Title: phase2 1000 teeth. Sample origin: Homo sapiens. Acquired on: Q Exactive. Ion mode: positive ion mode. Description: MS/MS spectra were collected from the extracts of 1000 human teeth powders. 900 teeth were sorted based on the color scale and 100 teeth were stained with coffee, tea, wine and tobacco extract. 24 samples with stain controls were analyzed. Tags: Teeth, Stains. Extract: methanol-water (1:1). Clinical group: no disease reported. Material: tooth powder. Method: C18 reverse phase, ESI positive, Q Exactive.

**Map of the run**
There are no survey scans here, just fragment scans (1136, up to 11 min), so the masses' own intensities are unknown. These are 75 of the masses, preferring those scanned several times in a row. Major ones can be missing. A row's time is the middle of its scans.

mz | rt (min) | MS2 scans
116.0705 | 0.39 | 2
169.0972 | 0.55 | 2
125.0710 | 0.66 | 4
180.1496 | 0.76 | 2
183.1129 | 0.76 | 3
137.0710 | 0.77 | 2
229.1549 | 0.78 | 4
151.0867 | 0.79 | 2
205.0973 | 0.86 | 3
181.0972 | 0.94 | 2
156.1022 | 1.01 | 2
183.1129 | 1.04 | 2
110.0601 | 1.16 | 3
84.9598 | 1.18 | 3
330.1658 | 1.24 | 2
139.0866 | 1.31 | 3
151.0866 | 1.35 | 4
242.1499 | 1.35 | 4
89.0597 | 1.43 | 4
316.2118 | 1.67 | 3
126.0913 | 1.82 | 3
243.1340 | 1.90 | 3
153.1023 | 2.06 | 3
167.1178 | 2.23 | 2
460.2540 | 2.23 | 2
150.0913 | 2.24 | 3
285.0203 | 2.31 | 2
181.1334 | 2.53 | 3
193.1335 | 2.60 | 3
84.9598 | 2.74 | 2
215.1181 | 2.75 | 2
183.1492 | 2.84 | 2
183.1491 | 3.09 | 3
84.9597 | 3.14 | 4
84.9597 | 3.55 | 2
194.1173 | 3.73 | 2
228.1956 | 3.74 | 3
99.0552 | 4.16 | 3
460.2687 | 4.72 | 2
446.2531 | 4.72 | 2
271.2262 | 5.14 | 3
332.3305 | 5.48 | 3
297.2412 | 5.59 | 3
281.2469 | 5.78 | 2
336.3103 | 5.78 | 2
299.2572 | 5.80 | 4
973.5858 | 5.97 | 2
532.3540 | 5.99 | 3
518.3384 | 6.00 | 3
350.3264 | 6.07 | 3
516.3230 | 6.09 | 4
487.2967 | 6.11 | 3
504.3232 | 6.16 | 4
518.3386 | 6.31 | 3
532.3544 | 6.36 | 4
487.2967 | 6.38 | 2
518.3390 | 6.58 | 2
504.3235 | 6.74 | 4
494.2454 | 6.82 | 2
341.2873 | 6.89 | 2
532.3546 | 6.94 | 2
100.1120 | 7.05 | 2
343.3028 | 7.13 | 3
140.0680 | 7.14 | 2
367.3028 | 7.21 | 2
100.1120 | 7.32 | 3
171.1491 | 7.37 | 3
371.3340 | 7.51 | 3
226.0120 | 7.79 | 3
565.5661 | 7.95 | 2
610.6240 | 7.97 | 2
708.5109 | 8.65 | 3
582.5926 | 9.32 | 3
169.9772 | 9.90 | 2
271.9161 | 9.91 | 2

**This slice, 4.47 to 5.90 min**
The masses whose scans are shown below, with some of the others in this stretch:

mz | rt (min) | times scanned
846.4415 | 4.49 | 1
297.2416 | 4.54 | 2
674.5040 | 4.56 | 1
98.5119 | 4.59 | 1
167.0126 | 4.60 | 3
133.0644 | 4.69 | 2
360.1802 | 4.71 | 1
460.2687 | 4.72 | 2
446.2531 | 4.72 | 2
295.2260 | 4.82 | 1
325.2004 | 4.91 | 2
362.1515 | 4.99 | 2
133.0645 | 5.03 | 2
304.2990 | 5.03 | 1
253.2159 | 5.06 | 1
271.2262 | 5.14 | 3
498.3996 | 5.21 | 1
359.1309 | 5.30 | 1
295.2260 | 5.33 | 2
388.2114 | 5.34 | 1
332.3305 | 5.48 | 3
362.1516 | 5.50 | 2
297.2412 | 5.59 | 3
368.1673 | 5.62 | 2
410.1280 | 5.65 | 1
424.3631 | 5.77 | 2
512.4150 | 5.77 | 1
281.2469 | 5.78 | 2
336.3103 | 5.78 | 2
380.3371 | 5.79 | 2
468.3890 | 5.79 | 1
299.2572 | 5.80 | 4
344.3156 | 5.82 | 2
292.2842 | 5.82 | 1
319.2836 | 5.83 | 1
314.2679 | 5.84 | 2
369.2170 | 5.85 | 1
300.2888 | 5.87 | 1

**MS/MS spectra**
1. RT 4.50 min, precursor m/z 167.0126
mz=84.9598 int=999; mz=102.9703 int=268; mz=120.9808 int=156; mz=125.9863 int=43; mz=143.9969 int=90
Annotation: Likely inorganic or metal-containing ion. (p = 0.80)

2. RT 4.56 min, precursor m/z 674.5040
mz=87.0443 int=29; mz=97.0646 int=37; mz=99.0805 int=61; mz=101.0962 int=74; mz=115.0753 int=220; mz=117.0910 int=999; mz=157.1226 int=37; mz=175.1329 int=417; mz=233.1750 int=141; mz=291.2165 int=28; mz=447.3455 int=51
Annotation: Likely PPG (11), CC(O)COC(C)COC(C)COC(C)COC(C)COC(C)COC(C)COC(C)COC(C)COC(C)COC(C)CO (C33H68O12, [M+NH4]+). (p = 0.71). Likely class: Organooxygen compounds.
Assigned peaks:
99.0805 C6H11O+
101.0962 C6H13O+
115.0753 C6H11O2+
117.0910 C6H13O2+
175.1329 C9H19O3+
233.1750 C12H25O4+
Chance of each structure for C33H68O12 [M+NH4]+:
PPG (11), CC(O)COC(C)COC(C)COC(C)COC(C)COC(C)COC(C)COC(C)COC(C)COC(C)COC(C)CO: 71%
other: 29%

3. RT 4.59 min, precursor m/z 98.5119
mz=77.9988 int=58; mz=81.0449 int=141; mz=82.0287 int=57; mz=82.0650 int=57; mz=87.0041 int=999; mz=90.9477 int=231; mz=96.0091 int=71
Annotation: No annotation.

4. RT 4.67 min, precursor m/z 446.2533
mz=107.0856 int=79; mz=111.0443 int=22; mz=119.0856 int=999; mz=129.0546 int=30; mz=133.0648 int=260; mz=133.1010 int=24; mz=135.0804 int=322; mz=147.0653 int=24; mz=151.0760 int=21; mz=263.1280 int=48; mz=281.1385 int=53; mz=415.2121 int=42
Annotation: Likely formula C25H32O6 ([M+NH4]+, ion C25H36NO6+). (p = 0.90).
Assigned peaks:
107.0856 C8H11+
119.0856 C9H11+
133.0648 C9H9O+
135.0804 C9H11O+
263.1280 C15H19O4+
281.1385 C15H21O5+
415.2121 C24H31O6+ (loss of CH5N)
Chance of each structure for C25H32O6 [M+NH4]+:
Cc1ccc(C2OC(C(O)CO)C3OC(c4ccc(C)c(C)c4)OC(C)C3O2)cc1C: 13%
Cc1ccc(C2OC3COC(c4ccc(C(C)C)cc4)OC3C(C(O)CO)O2)cc1C: 9%
Cc1ccc(C2OCC3OC(c4ccc(C(C)C)cc4)OC(C(O)CO)C3O2)cc1C: 5%
other: 73%

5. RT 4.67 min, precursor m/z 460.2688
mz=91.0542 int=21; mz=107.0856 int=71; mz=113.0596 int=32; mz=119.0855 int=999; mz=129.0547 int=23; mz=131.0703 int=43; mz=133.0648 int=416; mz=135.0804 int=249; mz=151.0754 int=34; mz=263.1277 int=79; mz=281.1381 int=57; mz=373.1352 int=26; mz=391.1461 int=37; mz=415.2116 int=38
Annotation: [M+Na]+ of C25H35N5O2; best candidate, uncertain: N=C(N)c1ccc(OCCCC2CCN(CCCOc3ccc(C(=N)N)cc3)CC2)cc1. A better scan would help confirm this. (p = 0.58).
Assigned peaks:
107.0856 C8H11+
119.0855 C9H11+
133.0648 C9H9O+
135.0804 C9H11O+
Chance of each structure for C25H35N5O2 [M+Na]+:
N=C(N)c1ccc(OCCCC2CCN(CCCOc3ccc(C(=N)N)cc3)CC2)cc1: 58%
other: 42%

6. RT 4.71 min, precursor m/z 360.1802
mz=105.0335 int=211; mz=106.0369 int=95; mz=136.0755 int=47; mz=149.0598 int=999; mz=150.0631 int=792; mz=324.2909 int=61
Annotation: Ion formula probably C20H26NO5+. (p = 0.53).
Assigned peaks:
105.0335 C7H5O+
136.0755 C8H10NO+
149.0598 C9H9O2+

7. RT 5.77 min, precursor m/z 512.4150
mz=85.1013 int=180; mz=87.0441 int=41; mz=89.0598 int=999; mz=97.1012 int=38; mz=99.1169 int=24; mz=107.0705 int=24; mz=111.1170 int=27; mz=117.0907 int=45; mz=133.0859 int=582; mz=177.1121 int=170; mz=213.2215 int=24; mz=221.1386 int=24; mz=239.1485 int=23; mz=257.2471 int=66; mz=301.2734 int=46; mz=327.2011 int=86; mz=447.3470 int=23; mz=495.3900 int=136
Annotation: [M+NH4]+ of C26H54O8; probably Dodecylheptaglycol, CCCCCCCCCCCCOCCOCCOCCOCCOCCOCCOCCO or a near isomer. (p = 0.70). Likely class: Organooxygen compounds.
Assigned peaks:
85.1013 C6H13+
87.0441 C4H7O2+
89.0598 C4H9O2+
117.0907 C6H13O2+
133.0859 C6H13O3+
177.1121 C8H17O4+
257.2471 C16H33O2+
327.2011 C14H31O8+
495.3900 C26H55O8+ (loss of NH3)

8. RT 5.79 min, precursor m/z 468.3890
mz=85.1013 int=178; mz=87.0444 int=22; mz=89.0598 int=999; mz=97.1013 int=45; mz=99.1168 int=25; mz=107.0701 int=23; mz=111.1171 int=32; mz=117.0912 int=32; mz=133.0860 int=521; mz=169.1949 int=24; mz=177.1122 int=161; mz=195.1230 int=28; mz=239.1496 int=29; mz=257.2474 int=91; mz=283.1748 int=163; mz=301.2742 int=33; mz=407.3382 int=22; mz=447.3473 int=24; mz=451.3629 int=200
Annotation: Likely formula C24H50O7 ([M+NH4]+, ion C24H54NO7+). (p = 0.82). Likely class: Organooxygen compounds.
Assigned peaks:
85.1013 C6H13+
97.1013 C7H13+
257.2474 C16H33O2+
283.1748 C12H27O7+
451.3629 C24H51O7+ (loss of NH3)
Chance of each structure for C24H50O7 [M+NH4]+:
Hexaethylene glycol monododecyl ether, CCCCCCCCCCCCOCCOCCOCCOCCOCCOCCO: 38%
CCCCCCCCCCC(C)OCCOCCOCCOCCOCCOCCO (in silico): 5%
other: 57%

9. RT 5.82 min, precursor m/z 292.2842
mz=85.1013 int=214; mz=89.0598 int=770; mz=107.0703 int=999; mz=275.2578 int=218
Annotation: Tentatively 2-(2-dodecoxyethoxy)ethanol, CCCCCCCCCCCCOCCOCCO or a related isomer (C16H34O3, [M+NH4]+). (p = 0.54). Likely class: Organooxygen compounds.
Assigned peaks:
85.1013 C6H13+
107.0703 C4H11O3+
275.2578 C16H35O3+ (loss of NH3)

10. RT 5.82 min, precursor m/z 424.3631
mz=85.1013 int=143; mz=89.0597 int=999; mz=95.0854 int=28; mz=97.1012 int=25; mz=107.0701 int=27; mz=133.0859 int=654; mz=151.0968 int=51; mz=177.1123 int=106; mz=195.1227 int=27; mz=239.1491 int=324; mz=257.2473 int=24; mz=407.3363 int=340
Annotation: [M+NH4]+ of C22H46O6; probably Laureth-5, CCCCCCCCCCCCOCCOCCOCCOCCOCCO or a near isomer. (p = 0.82). Likely class: Organooxygen compounds.
Assigned peaks:
85.1013 C6H13+
151.0968 C6H15O4+
239.1491 C10H23O6+
407.3363 C22H47O6+ (loss of NH3)

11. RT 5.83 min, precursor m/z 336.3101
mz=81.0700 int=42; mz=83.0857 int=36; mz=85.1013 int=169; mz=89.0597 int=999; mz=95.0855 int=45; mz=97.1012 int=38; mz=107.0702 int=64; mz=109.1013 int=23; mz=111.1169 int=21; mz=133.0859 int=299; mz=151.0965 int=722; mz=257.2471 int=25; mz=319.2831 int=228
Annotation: [M+NH4]+ of C18H38O4; probably Triethylene Glycol Monododecyl Ether, CCCCCCCCCCCCOCCOCCOCCO or a near isomer. (p = 0.72). Likely class: Organooxygen compounds.
Assigned peaks:
81.0700 C6H9+
85.1013 C6H13+
95.0855 C7H11+
107.0702 C4H11O3+
151.0965 C6H15O4+
319.2831 C18H39O4+ (loss of NH3)

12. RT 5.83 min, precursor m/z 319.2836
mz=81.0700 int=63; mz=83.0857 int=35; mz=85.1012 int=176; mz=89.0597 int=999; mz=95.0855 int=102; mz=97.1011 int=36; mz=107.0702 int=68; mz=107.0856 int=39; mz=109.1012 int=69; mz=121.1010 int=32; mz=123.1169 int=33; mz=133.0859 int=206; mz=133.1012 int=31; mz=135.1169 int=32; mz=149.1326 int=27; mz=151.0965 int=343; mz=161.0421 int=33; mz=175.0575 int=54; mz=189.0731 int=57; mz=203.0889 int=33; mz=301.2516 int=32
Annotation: Elutes with scan 11, and the two masses fit one molecule, C18H38O4, as [M+NH4]+ there and [M+H]+ here. Tentative: Triethylene Glycol Monododecyl Ether (C18H38O4, [M+H]+), CCCCCCCCCCCCOCCOCCOCCO, or a close isomer. Branching and double-bond position are not determined by this spectrum.
Assigned peaks:
85.1012 C6H13+
97.1011 C7H13+
107.0702 C4H11O3+
151.0965 C6H15O4+

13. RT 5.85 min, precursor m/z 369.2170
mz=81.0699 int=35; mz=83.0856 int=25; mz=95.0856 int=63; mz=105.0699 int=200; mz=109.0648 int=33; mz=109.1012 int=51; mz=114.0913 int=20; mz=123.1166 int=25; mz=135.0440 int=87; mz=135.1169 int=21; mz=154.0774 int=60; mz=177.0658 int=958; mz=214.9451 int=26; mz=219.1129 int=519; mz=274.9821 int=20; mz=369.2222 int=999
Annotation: Tentative formulas, best first: C22H29N2O3+, score 0.61. If right, neutral C22H28N2O3, [M+H]+. Under C22H29N2O3+: assigned ions: 219.1129 C12H15N2O2+, 177.0658 C9H9N2O2+, 135.0440 C8H7O2+, 109.1012 C8H13+, 105.0699 C8H9+, 95.0856 C7H11+.

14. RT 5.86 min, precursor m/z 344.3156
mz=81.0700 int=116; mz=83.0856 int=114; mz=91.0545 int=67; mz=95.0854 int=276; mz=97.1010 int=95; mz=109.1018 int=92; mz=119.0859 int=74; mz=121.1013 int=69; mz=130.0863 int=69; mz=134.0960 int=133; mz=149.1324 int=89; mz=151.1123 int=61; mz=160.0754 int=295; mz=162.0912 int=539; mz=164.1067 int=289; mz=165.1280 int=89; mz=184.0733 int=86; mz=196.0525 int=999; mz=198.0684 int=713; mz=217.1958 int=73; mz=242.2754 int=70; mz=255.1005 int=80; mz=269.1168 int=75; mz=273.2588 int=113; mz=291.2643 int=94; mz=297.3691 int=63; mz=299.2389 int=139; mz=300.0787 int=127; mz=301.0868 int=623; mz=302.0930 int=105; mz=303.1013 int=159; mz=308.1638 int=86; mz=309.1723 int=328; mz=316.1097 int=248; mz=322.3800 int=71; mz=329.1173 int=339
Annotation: Composition C20H42NO3+; not identified further. A better scan would help confirm this.

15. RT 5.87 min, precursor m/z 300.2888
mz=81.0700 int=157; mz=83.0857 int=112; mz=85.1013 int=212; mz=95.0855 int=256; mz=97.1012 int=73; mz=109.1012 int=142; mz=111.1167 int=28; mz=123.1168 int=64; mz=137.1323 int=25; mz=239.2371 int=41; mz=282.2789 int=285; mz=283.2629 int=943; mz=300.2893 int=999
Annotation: [M+H]+ of C18H37NO2; probably Palmitoylethanolamide, CCCCCCCCCCCCCCCC(=O)NCCO or a near isomer. (p = 0.76). Likely class: Organonitrogen compounds.
Assigned peaks:
81.0700 C6H9+
83.0857 C6H11+
85.1013 C6H13+
95.0855 C7H11+
97.1012 C7H13+
109.1012 C8H13+
123.1168 C9H15+
239.2371 C16H31O+ (loss of C2H7NO)
282.2789 C18H36NO+ (loss of H2O)
283.2629 C18H35O2+ (loss of NH3)
300.2893 C18H38NO2+ (precursor)

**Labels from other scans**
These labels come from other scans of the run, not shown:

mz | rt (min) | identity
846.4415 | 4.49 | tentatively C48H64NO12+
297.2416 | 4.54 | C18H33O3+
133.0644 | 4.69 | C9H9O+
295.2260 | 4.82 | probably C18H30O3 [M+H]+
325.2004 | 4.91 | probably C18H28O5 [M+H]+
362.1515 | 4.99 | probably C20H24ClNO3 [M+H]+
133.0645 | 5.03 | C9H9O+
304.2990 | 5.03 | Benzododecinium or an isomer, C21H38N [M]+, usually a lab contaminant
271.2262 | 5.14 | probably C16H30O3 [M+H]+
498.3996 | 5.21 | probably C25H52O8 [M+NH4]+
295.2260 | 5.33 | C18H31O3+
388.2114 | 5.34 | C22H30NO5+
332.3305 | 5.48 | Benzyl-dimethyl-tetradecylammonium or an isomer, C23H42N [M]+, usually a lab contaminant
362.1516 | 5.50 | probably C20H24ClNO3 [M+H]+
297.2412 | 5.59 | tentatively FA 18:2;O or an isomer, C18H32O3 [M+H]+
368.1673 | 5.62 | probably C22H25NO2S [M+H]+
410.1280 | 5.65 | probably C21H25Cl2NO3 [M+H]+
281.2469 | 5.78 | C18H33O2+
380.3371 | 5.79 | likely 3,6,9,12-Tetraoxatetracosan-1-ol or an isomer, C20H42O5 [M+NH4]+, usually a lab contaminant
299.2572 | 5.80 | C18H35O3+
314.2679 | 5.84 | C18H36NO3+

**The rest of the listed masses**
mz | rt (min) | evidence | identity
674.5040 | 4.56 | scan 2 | likely PPG (11), C33H68O12 [M+NH4]+, usually a lab contaminant
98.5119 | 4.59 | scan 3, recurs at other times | unknown (perhaps background, or a peak's tail)
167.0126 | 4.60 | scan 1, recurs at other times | probably an inorganic or metal-containing ion (perhaps background, or a peak's tail)
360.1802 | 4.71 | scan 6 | tentatively C20H26NO5+
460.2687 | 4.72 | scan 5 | tentatively N=C(N)c1ccc(OCCCC2CCN(CCCOc3ccc(C(=N)N)cc3)CC2)cc1, C25H35N5O2 [M+Na]+
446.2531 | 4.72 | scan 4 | probably C25H32O6 [M+NH4]+
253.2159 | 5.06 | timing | probably [M+H-H2O]+ of the molecule that gives 271.2262 (C16H30O3)
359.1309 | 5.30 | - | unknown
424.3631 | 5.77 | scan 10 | likely Laureth-5 or an isomer, C22H46O6 [M+NH4]+, usually a lab contaminant
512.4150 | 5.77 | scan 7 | likely Dodecylheptaglycol or an isomer, C26H54O8 [M+NH4]+, usually a lab contaminant
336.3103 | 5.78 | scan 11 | likely Triethylene Glycol Monododecyl Ether or an isomer, C18H38O4 [M+NH4]+, usually a lab contaminant
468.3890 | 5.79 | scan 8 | probably C24H50O7 [M+NH4]+, in a PEG-type series, so probably a contaminant
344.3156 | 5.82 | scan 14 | probably C20H42NO3+
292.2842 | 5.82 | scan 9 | tentatively 2-(2-dodecoxyethoxy)ethanol or an isomer, C16H34O3 [M+NH4]+, usually a lab contaminant
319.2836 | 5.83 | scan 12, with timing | probably [M+H]+ of the molecule that gives 336.3103 (likely Triethylene Glycol Monododecyl Ether or an isomer), usually a lab contaminant
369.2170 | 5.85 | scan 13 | unknown
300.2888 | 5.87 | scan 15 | likely Palmitoylethanolamide or an isomer, C18H37NO2 [M+H]+

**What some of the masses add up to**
- At 5.14 min, 2 masses probably come from one molecule, C16H30O3: 271.2262 [M+H]+ and 253.2159 [M+H-H2O]+.
- At 5.78 min, 2 masses probably come from one molecule, likely Triethylene Glycol Monododecyl Ether or an isomer (C18H38O4), usually a lab contaminant: 336.3103 [M+NH4]+ and 319.2836 [M+H]+.